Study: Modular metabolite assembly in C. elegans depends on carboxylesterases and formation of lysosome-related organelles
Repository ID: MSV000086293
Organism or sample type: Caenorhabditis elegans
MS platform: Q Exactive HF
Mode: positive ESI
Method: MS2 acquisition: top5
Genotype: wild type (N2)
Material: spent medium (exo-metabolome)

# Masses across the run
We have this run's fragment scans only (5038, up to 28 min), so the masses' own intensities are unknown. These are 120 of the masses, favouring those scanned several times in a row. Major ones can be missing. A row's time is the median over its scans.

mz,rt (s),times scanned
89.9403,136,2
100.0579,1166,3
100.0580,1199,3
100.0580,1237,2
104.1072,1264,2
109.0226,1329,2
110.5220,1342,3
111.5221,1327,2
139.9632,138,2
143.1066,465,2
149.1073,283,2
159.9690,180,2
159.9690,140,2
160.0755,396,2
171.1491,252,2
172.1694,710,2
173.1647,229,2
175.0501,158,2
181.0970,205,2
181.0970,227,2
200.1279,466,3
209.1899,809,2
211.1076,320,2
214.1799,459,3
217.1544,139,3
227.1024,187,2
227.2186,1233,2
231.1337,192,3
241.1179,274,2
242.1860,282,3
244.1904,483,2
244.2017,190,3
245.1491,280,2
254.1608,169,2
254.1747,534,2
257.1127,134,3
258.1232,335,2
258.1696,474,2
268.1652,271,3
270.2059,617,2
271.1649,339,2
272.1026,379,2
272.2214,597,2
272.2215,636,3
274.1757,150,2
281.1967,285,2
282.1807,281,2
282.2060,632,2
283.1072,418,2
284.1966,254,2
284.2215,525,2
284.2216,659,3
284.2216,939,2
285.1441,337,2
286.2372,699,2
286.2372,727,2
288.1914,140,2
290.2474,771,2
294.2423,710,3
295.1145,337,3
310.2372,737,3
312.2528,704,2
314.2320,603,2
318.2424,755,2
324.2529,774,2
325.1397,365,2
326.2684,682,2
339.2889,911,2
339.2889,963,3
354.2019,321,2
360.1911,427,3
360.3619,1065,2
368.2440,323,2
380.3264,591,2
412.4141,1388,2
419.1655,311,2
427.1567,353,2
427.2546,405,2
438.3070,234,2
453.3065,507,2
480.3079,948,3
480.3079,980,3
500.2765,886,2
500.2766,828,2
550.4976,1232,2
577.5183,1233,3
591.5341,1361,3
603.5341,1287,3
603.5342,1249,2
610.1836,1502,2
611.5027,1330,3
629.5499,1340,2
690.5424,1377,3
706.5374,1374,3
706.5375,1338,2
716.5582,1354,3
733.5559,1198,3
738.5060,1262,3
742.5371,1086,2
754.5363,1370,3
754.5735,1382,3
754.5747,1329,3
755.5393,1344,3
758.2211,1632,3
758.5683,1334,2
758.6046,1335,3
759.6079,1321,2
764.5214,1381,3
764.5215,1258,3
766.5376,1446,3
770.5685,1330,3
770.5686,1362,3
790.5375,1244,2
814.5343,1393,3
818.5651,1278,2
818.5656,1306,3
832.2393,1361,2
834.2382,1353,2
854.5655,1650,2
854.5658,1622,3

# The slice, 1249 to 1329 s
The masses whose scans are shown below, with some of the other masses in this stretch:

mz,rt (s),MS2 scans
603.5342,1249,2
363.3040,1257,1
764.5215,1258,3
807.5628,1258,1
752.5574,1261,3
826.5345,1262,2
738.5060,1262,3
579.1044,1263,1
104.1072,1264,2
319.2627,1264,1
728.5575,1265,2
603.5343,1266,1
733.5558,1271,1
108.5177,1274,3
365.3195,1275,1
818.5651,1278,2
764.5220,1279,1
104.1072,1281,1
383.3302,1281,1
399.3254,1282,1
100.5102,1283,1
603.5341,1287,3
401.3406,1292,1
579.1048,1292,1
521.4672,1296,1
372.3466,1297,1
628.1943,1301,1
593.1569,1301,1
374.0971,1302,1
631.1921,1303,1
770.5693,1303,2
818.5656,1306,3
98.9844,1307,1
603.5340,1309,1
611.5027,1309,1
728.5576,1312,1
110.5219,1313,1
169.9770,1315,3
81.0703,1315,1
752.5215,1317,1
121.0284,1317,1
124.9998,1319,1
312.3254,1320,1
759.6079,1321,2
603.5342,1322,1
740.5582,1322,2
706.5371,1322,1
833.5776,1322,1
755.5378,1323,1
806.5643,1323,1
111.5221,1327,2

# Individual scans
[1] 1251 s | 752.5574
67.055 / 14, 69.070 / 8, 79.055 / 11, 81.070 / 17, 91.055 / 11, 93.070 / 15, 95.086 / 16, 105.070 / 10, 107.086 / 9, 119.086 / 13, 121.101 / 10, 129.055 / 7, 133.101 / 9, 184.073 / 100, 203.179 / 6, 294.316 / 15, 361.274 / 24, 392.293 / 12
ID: The ion is C43H79NO7P+. Likely class: Glycerophospholipids.
Annotated peaks: 67.055 C5H7+; 69.070 C5H9+; 79.055 C6H7+; 81.070 C6H9+; 91.055 C7H7+; 93.070 C7H9+; 95.086 C7H11+; 105.070 C8H9+; 107.086 C8H11+; 119.086 C9H11+; 121.101 C9H13+; 129.055 C6H9O3+; 133.101 C10H13+; 184.073 C5H15NO4P+; 203.179 C15H23+; 294.316 C20H40N+; 392.293 C20H43NO4P+

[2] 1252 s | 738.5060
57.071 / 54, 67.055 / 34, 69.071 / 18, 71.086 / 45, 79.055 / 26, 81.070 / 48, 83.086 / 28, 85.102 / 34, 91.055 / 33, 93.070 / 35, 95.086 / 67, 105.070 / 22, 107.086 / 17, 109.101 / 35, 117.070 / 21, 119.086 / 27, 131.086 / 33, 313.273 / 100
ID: The ion is C41H73NO8P+. Likely class: Glycerophospholipids.
Annotated peaks: 57.071 C4H9+; 67.055 C5H7+; 69.071 C5H9+; 71.086 C5H11+; 79.055 C6H7+; 81.070 C6H9+; 83.086 C6H11+; 85.102 C6H13+; 91.055 C7H7+; 93.070 C7H9+; 95.086 C7H11+; 105.070 C8H9+; 107.086 C8H11+; 109.101 C8H13+; 117.070 C9H9+; 119.086 C9H11+; 131.086 C10H11+

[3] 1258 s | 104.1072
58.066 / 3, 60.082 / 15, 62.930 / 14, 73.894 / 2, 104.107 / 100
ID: C5H14NO, seen as [M]+; assigned to Choline, C[N+](C)(C)CCO.
Annotated peaks: 58.066 C3H8N+ dimethyliminium; 60.082 C3H10N+ protonated trimethylamine; 104.107 C5H14NO+ (precursor)
Candidates for C5H14NO [M]+, with the chance of each: 92% Choline, C[N+](C)(C)CCO; 8% none of these

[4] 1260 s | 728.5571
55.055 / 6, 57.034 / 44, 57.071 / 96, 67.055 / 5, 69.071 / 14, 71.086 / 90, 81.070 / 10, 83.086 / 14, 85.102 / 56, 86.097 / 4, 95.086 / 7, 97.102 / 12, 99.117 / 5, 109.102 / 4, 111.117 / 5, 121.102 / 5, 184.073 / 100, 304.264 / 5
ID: Tentative composition C41H79NO7P+.
Annotated peaks: 55.055 C4H7+; 57.034 C3H5O+; 57.071 C4H9+; 67.055 C5H7+; 69.071 C5H9+; 71.086 C5H11+; 81.070 C6H9+; 83.086 C6H11+; 85.102 C6H13+; 86.097 C5H12N+; 95.086 C7H11+; 97.102 C7H13+; 99.117 C7H15+; 109.102 C8H13+; 111.117 C8H15+; 121.102 C9H13+; 184.073 C5H15NO4P+; 304.264 C20H34NO+

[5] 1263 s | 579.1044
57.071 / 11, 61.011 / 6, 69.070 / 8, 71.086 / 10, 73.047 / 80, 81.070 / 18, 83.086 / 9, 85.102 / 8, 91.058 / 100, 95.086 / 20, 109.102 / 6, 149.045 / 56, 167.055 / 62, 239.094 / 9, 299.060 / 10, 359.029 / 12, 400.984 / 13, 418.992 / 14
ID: Reads as siloxane background ion.

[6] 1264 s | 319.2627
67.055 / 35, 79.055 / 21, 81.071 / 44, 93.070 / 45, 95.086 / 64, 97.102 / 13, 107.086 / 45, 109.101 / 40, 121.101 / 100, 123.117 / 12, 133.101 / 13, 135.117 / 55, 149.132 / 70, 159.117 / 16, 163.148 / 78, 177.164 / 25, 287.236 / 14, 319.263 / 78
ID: The ion is C21H35O2+.
Annotated peaks: 67.055 C5H7+; 79.055 C6H7+; 81.071 C6H9+; 93.070 C7H9+; 95.086 C7H11+; 97.102 C7H13+; 107.086 C8H11+; 109.101 C8H13+; 121.101 C9H13+; 123.117 C9H15+; 133.101 C10H13+; 135.117 C10H15+; 149.132 C11H17+; 159.117 C12H15+; 163.148 C12H19+; 177.164 C13H21+; 319.263 C21H35O2+ (precursor)

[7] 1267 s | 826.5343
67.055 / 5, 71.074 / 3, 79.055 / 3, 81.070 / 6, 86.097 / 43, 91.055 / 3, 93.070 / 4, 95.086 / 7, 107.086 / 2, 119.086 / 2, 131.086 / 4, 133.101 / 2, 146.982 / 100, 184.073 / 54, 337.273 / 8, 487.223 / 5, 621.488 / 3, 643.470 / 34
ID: C46H78NNaO8P+; most likely C46H78NO8P as [M+Na]+. No structure assigned. Likely class: Glycerophospholipids.
Annotated peaks: 67.055 C5H7+; 81.070 C6H9+; 86.097 C5H12N+; 93.070 C7H9+; 95.086 C7H11+; 146.982 C2H5NaO4P+; 337.273 C19H38NaO3+; 487.223 C25H37NaO6P+

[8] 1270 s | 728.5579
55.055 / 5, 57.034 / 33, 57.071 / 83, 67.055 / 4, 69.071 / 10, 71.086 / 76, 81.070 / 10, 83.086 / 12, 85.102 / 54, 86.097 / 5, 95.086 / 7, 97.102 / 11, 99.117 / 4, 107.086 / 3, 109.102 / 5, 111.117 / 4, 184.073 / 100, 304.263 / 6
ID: Tentative composition C41H79NO7P+.
Annotated peaks: 55.055 C4H7+; 57.034 C3H5O+; 57.071 C4H9+; 67.055 C5H7+; 69.071 C5H9+; 71.086 C5H11+; 81.070 C6H9+; 83.086 C6H11+; 85.102 C6H13+; 86.097 C5H12N+; 95.086 C7H11+; 97.102 C7H13+; 109.102 C8H13+; 184.073 C5H15NO4P+

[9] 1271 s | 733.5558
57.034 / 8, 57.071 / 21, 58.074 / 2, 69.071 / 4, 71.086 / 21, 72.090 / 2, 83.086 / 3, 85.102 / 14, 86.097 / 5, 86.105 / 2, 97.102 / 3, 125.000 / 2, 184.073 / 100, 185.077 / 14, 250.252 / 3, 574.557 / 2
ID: The ion is C40H79NO8P+. Likely class: Glycerophospholipids. What was isolated is the M+1 isotope of that ion.

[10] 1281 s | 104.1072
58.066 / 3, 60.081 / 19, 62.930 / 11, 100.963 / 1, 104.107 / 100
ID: C5H14NO, seen as [M]+; assigned to Choline, C[N+](C)(C)CCO. Likely class: Organonitrogen compounds.
Annotated peaks: 58.066 C3H8N+ dimethyliminium; 60.081 C3H10N+ protonated trimethylamine; 104.107 C5H14NO+ (precursor)
Candidates for C5H14NO [M]+, with the chance of each: 92% Choline, C[N+](C)(C)CCO; 8% none of these

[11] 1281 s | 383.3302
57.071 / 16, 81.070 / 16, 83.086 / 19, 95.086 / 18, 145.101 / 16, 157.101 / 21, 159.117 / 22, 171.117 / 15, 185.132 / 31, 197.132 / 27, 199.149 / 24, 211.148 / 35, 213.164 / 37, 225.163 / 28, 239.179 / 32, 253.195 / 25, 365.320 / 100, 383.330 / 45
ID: The ion is C27H43O+. Likely class: Steroids and steroid derivatives.
Annotated peaks: 57.071 C4H9+; 81.070 C6H9+; 83.086 C6H11+; 95.086 C7H11+; 145.101 C11H13+; 157.101 C12H13+; 159.117 C12H15+; 171.117 C13H15+; 185.132 C14H17+; 197.132 C15H17+; 199.149 C15H19+; 211.148 C16H19+; 213.164 C16H21+; 239.179 C18H23+; 253.195 C19H25+; 383.330 C27H43O+ (precursor)

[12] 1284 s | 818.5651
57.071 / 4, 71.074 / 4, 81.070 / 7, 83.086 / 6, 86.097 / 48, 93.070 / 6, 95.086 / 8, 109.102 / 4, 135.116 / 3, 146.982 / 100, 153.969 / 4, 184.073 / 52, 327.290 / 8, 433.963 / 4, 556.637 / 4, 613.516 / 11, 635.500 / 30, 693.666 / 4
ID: C45H82NNaO8P+; most likely C45H82NO8P as [M+Na]+. No structure assigned. Likely class: Glycerophospholipids.
Annotated peaks: 81.070 C6H9+; 83.086 C6H11+; 86.097 C5H12N+; 93.070 C7H9+; 95.086 C7H11+; 146.982 C2H5NaO4P+; 327.290 C20H39O3+

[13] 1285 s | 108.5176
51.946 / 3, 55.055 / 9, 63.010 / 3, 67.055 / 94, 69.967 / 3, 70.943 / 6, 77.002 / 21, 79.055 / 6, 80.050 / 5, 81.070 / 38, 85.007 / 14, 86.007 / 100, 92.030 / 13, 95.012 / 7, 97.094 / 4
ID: Not annotated.

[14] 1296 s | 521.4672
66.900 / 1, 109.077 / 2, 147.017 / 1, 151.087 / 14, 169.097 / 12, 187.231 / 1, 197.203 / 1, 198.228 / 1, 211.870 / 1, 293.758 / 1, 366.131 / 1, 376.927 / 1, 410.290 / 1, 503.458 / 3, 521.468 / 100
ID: Neutral losses: H2O to 503.458. Low-mass fragments fit 151.087 C8H11N2O+, 109.077 C6H9N2+.

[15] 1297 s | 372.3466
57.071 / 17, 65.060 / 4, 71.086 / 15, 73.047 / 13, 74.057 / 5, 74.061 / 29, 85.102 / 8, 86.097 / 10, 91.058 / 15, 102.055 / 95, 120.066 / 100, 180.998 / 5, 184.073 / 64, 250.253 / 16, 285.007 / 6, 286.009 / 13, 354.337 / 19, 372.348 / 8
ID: Neutral losses: H2O to 354.337. Low-mass fragments fit 120.066 C4H10NO3+, 102.055 C4H8NO2+, 86.097 C5H12N+, 74.061 C3H8NO+, 71.086 C5H11+.

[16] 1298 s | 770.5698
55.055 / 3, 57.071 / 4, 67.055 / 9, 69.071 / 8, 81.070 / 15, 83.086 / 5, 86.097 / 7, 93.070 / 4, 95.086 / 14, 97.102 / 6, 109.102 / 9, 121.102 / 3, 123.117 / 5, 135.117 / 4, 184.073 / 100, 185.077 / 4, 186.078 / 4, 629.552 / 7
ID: The ion is C43H81NO8P+.
Annotated peaks: 67.055 C5H7+; 69.071 C5H9+; 81.070 C6H9+; 83.086 C6H11+; 86.097 C5H12N+; 95.086 C7H11+; 97.102 C7H13+; 109.102 C8H13+; 123.117 C9H15+; 184.073 C5H15NO4P+; 629.552 C41H73O4+

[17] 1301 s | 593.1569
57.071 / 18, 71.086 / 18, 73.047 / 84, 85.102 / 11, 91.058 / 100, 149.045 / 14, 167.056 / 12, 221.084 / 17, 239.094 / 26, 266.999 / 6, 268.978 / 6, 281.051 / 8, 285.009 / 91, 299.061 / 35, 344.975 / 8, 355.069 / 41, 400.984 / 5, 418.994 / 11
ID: Reads as siloxane background ion.

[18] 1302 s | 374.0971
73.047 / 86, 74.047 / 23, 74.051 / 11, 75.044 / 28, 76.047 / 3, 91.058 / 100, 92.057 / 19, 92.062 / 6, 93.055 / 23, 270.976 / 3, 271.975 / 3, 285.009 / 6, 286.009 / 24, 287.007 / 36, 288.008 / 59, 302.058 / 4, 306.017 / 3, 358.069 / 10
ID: Low-mass fragments fit 93.055 C3H9O3+, 75.044 C3H7O2+.

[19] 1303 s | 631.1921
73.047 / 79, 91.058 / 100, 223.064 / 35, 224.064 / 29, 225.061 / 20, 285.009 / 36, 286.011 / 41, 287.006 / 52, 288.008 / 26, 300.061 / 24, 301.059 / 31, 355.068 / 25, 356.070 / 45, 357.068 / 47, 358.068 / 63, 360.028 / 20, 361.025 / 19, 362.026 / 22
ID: Unknown.

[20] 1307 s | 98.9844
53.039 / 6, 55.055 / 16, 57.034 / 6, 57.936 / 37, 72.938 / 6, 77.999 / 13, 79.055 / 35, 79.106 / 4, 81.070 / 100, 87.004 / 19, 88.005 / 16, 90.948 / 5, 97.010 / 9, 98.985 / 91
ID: Tentative composition H4O4P+. May be an in-source fragment. Much of the strong signal is not assigned to this ion.

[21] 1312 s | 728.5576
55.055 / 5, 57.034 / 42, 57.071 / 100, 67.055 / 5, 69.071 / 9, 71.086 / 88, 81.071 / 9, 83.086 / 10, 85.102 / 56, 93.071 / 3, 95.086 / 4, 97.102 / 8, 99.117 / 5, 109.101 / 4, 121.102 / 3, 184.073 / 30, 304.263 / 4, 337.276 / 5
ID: Tentative composition C41H79NO7P+.
Annotated peaks: 55.055 C4H7+; 57.034 C3H5O+; 57.071 C4H9+; 67.055 C5H7+; 69.071 C5H9+; 71.086 C5H11+; 81.071 C6H9+; 83.086 C6H11+; 85.102 C6H13+; 95.086 C7H11+; 97.102 C7H13+; 99.117 C7H15+; 109.101 C8H13+; 184.073 C5H15NO4P+; 337.276 C21H37O3+

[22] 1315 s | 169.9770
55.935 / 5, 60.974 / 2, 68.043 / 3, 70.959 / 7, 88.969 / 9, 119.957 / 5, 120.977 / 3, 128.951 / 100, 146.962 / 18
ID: Reads as inorganic or metal-containing ion.

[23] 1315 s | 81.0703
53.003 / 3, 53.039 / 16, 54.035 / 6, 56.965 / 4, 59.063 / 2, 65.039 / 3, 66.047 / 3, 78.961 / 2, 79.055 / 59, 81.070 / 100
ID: Neutral losses: C2H4 to 53.039. Low-mass fragments fit 79.055 C6H7+.

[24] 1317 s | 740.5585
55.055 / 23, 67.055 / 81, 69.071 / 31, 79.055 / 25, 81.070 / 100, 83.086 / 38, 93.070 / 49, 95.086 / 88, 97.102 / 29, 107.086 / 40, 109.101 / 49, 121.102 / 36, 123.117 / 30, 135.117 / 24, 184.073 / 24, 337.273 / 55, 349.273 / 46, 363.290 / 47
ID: Tentative composition C42H79NO7P+.
Annotated peaks: 55.055 C4H7+; 67.055 C5H7+; 69.071 C5H9+; 79.055 C6H7+; 81.070 C6H9+; 83.086 C6H11+; 93.070 C7H9+; 95.086 C7H11+; 97.102 C7H13+; 107.086 C8H11+; 109.101 C8H13+; 121.102 C9H13+; 123.117 C9H15+; 135.117 C10H15+; 184.073 C5H15NO4P+; 363.290 C23H39O3+

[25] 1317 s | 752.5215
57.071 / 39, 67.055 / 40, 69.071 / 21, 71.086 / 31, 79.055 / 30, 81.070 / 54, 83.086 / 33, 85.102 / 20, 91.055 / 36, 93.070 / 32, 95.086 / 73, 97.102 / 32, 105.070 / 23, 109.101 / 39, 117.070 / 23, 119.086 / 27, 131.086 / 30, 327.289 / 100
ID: Tentative composition C42H75NO8P+.
Annotated peaks: 57.071 C4H9+; 67.055 C5H7+; 69.071 C5H9+; 71.086 C5H11+; 79.055 C6H7+; 81.070 C6H9+; 83.086 C6H11+; 85.102 C6H13+; 91.055 C7H7+; 93.070 C7H9+; 95.086 C7H11+; 97.102 C7H13+; 105.070 C8H9+; 109.101 C8H13+; 117.070 C9H9+; 119.086 C9H11+; 131.086 C10H11+

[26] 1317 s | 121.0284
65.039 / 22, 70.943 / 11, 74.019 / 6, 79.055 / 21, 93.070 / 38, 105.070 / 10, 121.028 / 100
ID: The ion is C7H5O2+.

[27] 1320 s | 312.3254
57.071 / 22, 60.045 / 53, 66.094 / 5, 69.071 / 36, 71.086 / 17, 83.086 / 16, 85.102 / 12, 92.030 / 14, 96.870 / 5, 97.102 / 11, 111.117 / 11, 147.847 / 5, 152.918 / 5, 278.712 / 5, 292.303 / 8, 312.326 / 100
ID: Tentative composition C20H42NO+.
Annotated peaks: 57.071 C4H9+; 60.045 C2H6NO+; 69.071 C5H9+; 71.086 C5H11+; 83.086 C6H11+; 85.102 C6H13+; 97.102 C7H13+; 111.117 C8H15+; 312.326 C20H42NO+ (precursor)

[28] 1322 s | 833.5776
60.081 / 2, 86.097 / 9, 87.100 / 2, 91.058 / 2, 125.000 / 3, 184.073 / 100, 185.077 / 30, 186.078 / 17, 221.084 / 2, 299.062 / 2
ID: Tentative composition C45H83N2NaO8P+. Another ion of the same compound would help confirm this.
Annotated peaks: 86.097 C5H12N+

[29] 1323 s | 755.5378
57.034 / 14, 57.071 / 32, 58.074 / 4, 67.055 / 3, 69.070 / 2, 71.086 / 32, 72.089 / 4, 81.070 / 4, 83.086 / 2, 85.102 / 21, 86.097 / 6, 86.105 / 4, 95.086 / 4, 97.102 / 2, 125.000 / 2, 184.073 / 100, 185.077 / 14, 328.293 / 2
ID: Low-mass fragments fit 86.097 C5H12N+, 85.102 C6H13+, 71.086 C5H11+.

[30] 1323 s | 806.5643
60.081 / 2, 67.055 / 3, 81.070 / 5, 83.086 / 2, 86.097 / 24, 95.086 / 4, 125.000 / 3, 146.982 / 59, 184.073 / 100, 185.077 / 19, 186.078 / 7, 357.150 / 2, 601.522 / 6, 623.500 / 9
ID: Tentative composition C44H82NNaO8P+. Likely class: Glycerophospholipids.
Annotated peaks: 81.070 C6H9+; 86.097 C5H12N+; 95.086 C7H11+; 146.982 C2H5NaO4P+; 601.522 C39H69O4+

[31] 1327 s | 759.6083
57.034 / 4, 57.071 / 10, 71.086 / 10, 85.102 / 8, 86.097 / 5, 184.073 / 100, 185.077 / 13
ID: Tentative composition C43H85NO7P+.

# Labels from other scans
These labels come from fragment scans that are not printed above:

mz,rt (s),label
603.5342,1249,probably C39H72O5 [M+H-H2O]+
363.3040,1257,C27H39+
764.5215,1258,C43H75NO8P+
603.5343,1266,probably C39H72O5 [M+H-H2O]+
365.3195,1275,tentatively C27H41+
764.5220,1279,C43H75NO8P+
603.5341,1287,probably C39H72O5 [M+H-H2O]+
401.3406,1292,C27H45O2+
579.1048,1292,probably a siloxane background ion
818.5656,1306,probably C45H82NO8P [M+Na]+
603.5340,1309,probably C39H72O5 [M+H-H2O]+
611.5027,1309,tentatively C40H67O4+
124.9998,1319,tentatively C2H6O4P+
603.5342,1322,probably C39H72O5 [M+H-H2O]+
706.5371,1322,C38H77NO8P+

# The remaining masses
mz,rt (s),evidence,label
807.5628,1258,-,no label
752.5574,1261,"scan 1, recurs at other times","C43H79NO7P+ (perhaps background, or a peak's tail)"
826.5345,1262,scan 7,probably C46H78NO8P [M+Na]+
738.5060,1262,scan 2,C41H73NO8P+
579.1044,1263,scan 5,probably a siloxane background ion
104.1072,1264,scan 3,"Choline, C5H14NO [M]+"
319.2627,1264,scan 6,C21H35O2+
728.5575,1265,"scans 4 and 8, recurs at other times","tentatively C41H79NO7P+ (perhaps background, or a peak's tail)"
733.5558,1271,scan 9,perhaps an isotope peak of C40H79NO8P+
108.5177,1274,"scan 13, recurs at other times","no label (perhaps background, or a peak's tail)"
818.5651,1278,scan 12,probably C45H82NO8P [M+Na]+
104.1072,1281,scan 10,"Choline, C5H14NO [M]+"
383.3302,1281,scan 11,C27H43O+
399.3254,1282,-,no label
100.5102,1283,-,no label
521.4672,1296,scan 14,no label
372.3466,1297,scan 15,no label
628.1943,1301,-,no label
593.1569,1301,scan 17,probably a siloxane background ion
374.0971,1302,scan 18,no label
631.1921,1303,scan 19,no label
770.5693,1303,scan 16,C43H81NO8P+
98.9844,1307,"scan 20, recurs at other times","tentatively H4O4P+ (the spectrum may be mixed) (perhaps background, or a peak's tail)"
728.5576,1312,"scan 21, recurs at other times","tentatively C41H79NO7P+ (perhaps background, or a peak's tail)"
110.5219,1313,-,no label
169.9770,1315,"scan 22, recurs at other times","probably an inorganic or metal-containing ion (perhaps background, or a peak's tail)"
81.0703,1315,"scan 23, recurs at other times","no label (perhaps background, or a peak's tail)"
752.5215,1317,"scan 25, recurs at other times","tentatively C42H75NO8P+ (perhaps background, or a peak's tail)"
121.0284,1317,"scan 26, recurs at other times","probably C7H5O2+ (perhaps background, or a peak's tail)"
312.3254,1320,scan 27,tentatively C20H42NO+
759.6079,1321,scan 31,perhaps an isotope peak of C43H85NO7P+
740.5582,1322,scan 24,tentatively C42H79NO7P+
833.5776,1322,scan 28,tentatively C45H83N2NaO8P+
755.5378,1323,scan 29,no label
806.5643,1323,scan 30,tentatively C44H82NNaO8P+
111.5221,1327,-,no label